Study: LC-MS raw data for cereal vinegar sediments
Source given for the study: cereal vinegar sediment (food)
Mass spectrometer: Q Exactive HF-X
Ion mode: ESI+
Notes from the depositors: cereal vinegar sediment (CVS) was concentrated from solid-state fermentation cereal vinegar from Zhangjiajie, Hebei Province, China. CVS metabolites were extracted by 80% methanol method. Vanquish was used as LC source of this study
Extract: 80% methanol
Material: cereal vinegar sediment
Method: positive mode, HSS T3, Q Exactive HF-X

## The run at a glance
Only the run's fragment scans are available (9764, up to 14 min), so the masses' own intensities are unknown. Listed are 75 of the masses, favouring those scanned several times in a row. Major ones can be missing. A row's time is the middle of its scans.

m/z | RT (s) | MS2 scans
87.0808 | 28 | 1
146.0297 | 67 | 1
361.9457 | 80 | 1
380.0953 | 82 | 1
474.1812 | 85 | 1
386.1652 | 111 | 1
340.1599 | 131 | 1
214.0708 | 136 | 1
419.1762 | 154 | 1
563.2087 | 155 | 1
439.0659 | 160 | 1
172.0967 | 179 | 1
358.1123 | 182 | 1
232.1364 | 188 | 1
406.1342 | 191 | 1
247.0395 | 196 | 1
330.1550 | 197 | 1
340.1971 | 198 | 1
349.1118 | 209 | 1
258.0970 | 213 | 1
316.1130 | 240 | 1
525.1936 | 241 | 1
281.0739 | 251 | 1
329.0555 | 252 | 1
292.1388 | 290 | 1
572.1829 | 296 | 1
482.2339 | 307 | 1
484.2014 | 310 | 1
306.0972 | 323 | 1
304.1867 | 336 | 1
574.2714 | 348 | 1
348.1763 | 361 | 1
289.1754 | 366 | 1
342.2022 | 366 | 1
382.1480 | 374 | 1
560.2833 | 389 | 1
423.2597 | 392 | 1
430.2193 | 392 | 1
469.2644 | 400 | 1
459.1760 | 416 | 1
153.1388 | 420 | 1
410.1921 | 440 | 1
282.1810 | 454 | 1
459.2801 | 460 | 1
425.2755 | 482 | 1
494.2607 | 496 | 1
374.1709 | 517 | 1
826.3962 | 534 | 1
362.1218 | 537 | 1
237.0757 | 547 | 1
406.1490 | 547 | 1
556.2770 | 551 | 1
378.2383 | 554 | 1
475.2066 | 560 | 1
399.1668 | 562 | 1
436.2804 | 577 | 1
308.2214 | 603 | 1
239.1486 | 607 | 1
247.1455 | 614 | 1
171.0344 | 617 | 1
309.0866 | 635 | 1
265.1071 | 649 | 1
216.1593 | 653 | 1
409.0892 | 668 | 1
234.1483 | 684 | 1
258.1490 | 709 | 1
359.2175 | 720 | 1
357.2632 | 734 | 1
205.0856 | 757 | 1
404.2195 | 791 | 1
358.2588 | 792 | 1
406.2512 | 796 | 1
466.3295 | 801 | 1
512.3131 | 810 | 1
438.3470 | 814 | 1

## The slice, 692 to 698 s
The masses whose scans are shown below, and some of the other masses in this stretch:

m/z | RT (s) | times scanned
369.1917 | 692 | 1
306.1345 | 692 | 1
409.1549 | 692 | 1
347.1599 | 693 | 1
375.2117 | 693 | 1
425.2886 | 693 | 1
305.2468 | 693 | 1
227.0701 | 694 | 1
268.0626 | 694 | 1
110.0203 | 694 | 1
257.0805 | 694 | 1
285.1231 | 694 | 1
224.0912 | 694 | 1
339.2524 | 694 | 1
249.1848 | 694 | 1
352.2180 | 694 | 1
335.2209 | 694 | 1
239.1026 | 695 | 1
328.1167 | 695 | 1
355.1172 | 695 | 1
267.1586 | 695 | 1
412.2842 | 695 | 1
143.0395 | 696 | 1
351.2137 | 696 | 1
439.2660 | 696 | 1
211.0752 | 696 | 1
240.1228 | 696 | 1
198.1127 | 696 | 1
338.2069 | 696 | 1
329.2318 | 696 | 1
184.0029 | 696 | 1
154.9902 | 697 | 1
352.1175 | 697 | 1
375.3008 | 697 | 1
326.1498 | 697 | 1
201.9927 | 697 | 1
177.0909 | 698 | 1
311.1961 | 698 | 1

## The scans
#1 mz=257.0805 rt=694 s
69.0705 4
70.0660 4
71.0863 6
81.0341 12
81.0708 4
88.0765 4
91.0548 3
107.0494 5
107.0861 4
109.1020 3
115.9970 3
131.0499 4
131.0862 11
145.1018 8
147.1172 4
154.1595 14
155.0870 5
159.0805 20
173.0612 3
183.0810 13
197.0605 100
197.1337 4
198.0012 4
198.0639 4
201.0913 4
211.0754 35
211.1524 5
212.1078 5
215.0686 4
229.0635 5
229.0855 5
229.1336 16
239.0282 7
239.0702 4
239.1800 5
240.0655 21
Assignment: Best ion formula, uncertain: C15H13O4+. Confidence 0.58.
Peak formulas, by exact mass: 81.0341 = C5H5O+ | 107.0494 = C7H7O+ | 131.0499 = C9H7O+ | 155.0870 = C12H11+ | 159.0805 = C11H11O+ (loss of C4H2O3) | 183.0810 = C13H11O+ (loss of C2H2O3) | 197.0605 = C13H9O2+ (loss of C2H4O2) | 201.0913 = C13H13O2+ (loss of C2O2) | 211.0754 = C14H11O2+ (loss of CH2O2)

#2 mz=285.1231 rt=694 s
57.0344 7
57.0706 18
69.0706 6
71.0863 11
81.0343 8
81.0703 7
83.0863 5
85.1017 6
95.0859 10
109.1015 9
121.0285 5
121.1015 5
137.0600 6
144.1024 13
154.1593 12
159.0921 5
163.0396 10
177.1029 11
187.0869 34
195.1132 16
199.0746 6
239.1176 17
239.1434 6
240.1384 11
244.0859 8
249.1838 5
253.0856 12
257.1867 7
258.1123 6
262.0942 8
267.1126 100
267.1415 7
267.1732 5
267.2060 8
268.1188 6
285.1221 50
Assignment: Best ion formula, uncertain: C16H17N2O3+.

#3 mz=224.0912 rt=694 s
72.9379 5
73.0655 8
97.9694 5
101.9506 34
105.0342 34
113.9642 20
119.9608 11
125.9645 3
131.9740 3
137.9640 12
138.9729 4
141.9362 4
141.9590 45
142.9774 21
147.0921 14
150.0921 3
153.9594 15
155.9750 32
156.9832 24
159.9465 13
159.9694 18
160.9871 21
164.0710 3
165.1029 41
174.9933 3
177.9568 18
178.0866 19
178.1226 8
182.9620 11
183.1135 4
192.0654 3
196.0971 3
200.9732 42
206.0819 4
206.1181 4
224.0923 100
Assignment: Neutral losses: CH2O2 to 178.0866. Fragments with one fitting formula: 150.0921 C9H12NO+, 147.0921 C9H11N2+, 73.0655 C4H9O+.

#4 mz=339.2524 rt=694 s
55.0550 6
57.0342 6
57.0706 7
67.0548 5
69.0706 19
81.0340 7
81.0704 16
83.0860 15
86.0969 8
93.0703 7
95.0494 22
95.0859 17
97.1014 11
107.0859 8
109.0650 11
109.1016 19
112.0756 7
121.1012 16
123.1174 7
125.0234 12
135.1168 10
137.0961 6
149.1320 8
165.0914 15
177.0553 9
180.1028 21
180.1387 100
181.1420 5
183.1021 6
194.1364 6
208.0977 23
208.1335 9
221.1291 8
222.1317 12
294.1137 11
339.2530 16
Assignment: Best ion formula, uncertain: C20H35O4+. Another ion of the same compound would help confirm this. Confidence 0.70.
Peak formulas, by exact mass: 55.0550 = C4H7+ | 57.0342 = C3H5O+ | 57.0706 = C4H9+ | 67.0548 = C5H7+ | 69.0706 = C5H9+ | 81.0340 = C5H5O+ | 81.0704 = C6H9+ | 83.0860 = C6H11+ | 93.0703 = C7H9+ | 95.0494 = C6H7O+ | 95.0859 = C7H11+ | 97.1014 = C7H13+ | 107.0859 = C8H11+ | 109.0650 = C7H9O+ | 109.1016 = C8H13+ | 121.1012 = C9H13+ | 123.1174 = C9H15+ | 125.0234 = C6H5O3+ | 135.1168 = C10H15+ | 137.0961 = C9H13O+ | 165.0914 = C10H13O2+ | 183.1021 = C10H15O3+ | 339.2530 = C20H35O4+ (precursor)

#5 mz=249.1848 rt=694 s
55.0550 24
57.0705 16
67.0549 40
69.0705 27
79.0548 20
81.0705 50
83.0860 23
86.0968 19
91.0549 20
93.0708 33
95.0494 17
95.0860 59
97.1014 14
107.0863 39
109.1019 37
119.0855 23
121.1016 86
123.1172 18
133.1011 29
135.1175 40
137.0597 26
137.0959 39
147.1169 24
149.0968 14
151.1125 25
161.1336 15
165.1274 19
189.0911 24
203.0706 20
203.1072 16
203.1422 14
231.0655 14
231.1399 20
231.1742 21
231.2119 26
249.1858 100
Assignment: Fragments with one fitting formula: 161.1336 C12H17+, 151.1125 C10H15O+, 149.0968 C10H13O+, 135.1175 C10H15+, 123.1172 C9H15+, 121.1016 C9H13+, 119.0855 C9H11+, 109.1019 C8H13+, 107.0863 C8H11+, 97.1014 C7H13+, 95.0860 C7H11+, 95.0494 C6H7O+, 93.0708 C7H9+, 91.0549 C7H7+, 86.0968 C5H12N+, 83.0860 C6H11+, 81.0705 C6H9+, 79.0548 C6H7+, 69.0705 C5H9+, 67.0549 C5H7+, 57.0705 C4H9+, 55.0550 C4H7+. Possible markers: 91.0549 (benzyl or tropylium), 86.0968 (leucine or isoleucine immonium).

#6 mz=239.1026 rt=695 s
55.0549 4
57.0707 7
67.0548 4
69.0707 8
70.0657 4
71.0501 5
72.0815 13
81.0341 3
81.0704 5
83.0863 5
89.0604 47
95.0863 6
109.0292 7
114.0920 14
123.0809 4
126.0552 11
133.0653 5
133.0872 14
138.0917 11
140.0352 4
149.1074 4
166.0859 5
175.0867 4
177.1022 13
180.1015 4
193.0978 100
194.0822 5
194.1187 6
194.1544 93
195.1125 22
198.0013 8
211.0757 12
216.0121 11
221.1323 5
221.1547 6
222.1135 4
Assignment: C11H15N2O4+; most likely C11H14N2O4 as [M+H]+. No structure assigned. Confidence 0.91. Likely class: Carboxylic acids and derivatives.
Peak formulas, by exact mass: 57.0707 = C4H9+ | 69.0707 = C5H9+ | 70.0657 = C4H8N+ | 71.0501 = C4H7O+ | 72.0815 = C4H10N+ | 81.0704 = C6H9+ | 83.0863 = C6H11+ | 89.0604 = C4H9O2+ | 95.0863 = C7H11+ | 109.0292 = C6H5O2+ | 114.0920 = C6H12NO+ | 123.0809 = C8H11O+ | 126.0552 = C6H8NO2+ | 133.0653 = C9H9O+ | 138.0917 = C8H12NO+ | 140.0352 = C6H6NO3+ (loss of C5H9NO) | 149.1074 = C9H13N2+ (loss of C2H2O4) | 177.1022 = C10H13N2O+ (loss of CH2O3) | 193.0978 = C10H13N2O2+ (loss of CH2O2) | 194.0822 = C10H12NO3+ (loss of CH3NO)

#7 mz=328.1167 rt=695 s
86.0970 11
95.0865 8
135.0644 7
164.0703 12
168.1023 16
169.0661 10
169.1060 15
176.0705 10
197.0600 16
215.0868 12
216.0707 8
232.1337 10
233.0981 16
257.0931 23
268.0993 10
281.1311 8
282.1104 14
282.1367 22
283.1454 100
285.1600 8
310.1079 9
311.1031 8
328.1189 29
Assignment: Best ion formula, uncertain: C16H19NNaO5+. Another ion of the same compound would help confirm this. Much of the strong signal is not assigned to this ion.

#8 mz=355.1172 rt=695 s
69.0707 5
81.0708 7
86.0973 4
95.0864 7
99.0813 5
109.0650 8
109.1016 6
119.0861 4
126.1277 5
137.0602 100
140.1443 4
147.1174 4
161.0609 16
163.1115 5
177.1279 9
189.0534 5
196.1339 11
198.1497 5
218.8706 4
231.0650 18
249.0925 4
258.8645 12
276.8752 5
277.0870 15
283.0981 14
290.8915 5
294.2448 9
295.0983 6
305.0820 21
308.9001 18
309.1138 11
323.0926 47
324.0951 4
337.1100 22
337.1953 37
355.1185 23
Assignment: C20H19O6+; most likely C20H18O6 as [M+H]+. No structure assigned. Confidence 0.91.
Peak formulas, by exact mass: 69.0707 = C5H9+ | 81.0708 = C6H9+ | 95.0864 = C7H11+ | 99.0813 = C6H11O+ | 109.0650 = C7H9O+ | 109.1016 = C8H13+ | 119.0861 = C9H11+ | 137.0602 = C8H9O2+ | 161.0609 = C10H9O2+ | 249.0925 = C17H13O2+ | 277.0870 = C18H13O3+ (loss of C2H6O3) | 283.0981 = C17H15O4+ (loss of C3H4O2) | 295.0983 = C18H15O4+ (loss of C2H4O2) | 305.0820 = C19H13O4+ | 309.1138 = C19H17O4+ (loss of CH2O2) | 323.0926 = C19H15O5+ (loss of CH4O) | 355.1185 = C20H19O6+ (precursor)

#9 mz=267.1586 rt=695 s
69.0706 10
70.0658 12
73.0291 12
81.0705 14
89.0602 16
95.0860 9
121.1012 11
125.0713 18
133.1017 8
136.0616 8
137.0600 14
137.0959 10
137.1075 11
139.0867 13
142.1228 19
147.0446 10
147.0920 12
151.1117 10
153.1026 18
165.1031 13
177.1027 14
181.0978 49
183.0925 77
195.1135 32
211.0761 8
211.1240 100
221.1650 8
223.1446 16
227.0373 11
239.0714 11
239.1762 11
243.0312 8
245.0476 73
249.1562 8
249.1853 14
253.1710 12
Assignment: Neutral losses: C6H10O4 to 121.1012. Fragments with one fitting formula: 147.0920 C9H11N2+, 142.1228 C8H16NO+, 137.1075 C8H13N2+, 133.1017 C10H13+, 121.1012 C9H13+, 95.0860 C7H11+, 89.0602 C4H9O2+, 81.0705 C6H9+, 73.0291 C3H5O2+, 70.0658 C4H8N+, 69.0706 C5H9+. Possible markers: 89.0602 (polyethylene glycol unit).

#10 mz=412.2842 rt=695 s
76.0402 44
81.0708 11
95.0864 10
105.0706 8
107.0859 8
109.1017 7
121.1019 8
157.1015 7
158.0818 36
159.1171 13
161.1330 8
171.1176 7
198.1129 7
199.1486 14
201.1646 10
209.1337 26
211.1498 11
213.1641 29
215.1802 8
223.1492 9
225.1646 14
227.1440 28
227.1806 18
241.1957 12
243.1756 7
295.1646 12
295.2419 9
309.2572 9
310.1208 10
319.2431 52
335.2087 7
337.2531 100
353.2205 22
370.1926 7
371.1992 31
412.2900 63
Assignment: Neutral losses: C2H5NO2 to 337.2531. Ranked ion formulas (unconfirmed): C26H38NO3+ 0.87. If C26H38NO3+: fragments: 337.2531 C24H33O+, 319.2431 C24H31+, 243.1756 C17H23O+, 241.1957 C18H25+, 227.1806 C17H23+, 227.1440 C16H19O+, 225.1646 C17H21+, 223.1492 C17H19+, 215.1802 C16H23+, 213.1641 C16H21+, 211.1498 C16H19+, 209.1337 C16H17+, 201.1646 C15H21+, 199.1486 C15H19+, 198.1129 C10H16NO3+, 171.1176 C13H15+, 161.1330 C12H17+, 159.1171 C12H15+, 158.0818 C7H12NO3+, 157.1015 C12H13+, 121.1019 C9H13+, 109.1017 C8H13+, 107.0859 C8H11+, 105.0706 C8H9+, 95.0864 C7H11+, 81.0708 C6H9+, 76.0402 C2H6NO2+.

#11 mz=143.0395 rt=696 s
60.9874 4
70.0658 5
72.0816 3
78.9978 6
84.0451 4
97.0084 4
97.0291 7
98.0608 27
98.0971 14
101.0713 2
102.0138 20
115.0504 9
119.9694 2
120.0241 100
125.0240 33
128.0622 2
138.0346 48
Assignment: Fragments with one fitting formula: 98.0608 C5H8NO+.

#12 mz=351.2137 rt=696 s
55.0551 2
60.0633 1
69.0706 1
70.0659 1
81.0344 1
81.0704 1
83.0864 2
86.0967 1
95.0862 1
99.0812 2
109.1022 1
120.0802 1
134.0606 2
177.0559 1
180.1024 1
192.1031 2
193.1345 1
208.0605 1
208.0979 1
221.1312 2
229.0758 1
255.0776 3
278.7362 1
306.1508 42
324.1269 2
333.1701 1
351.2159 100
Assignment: Best ion formula, uncertain: C18H32NaO5+. Another ion of the same compound would help confirm this.

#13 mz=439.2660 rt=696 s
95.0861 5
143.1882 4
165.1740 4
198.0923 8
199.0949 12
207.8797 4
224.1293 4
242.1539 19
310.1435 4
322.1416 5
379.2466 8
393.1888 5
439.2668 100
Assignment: Neutral losses: C2H4O2 to 379.2466. Fragments with one fitting formula: 95.0861 C7H11+.

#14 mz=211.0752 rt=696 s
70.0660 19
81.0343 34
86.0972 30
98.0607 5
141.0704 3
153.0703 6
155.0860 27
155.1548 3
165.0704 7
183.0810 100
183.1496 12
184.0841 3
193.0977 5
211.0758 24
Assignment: Neutral losses: CO to 183.0810. Fragments with one fitting formula: 155.0860 C12H11+, 86.0972 C5H12N+, 81.0343 C5H5O+, 70.0660 C4H8N+. Possible markers: 86.0972 (leucine or isoleucine immonium), 70.0660 (proline immonium).

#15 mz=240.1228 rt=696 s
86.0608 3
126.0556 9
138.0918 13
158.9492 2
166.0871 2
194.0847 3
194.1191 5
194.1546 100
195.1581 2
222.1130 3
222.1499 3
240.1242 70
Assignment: Best ion formula, uncertain: C12H18NO4+.

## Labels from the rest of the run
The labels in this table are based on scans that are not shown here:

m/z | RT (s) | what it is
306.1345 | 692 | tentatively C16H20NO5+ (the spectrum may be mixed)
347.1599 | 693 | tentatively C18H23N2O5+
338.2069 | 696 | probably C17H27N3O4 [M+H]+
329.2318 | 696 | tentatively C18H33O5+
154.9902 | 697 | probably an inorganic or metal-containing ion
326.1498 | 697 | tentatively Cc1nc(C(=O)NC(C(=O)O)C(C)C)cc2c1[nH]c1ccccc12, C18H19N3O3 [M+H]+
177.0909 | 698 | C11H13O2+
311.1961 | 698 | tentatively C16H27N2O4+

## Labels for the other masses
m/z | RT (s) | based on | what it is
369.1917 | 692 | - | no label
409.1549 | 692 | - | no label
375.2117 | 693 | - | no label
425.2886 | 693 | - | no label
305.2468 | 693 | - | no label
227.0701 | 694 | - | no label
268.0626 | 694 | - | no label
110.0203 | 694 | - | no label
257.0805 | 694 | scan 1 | tentatively C15H13O4+
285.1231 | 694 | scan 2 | tentatively C16H17N2O3+
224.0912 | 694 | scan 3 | no label
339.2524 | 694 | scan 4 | tentatively C20H35O4+
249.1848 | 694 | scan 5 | no label
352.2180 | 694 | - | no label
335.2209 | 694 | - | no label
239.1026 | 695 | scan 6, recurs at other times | probably C11H14N2O4 [M+H]+ (perhaps background, or a peak's tail)
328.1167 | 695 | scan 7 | tentatively C16H19NNaO5+ (the spectrum may be mixed)
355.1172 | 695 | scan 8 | probably C20H18O6 [M+H]+
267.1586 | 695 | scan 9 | no label
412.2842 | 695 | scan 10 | no label
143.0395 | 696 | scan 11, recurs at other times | no label (perhaps background, or a peak's tail)
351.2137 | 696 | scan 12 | tentatively C18H32NaO5+
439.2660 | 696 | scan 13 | no label
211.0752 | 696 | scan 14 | no label
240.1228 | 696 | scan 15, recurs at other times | tentatively C12H18NO4+ (perhaps background, or a peak's tail)
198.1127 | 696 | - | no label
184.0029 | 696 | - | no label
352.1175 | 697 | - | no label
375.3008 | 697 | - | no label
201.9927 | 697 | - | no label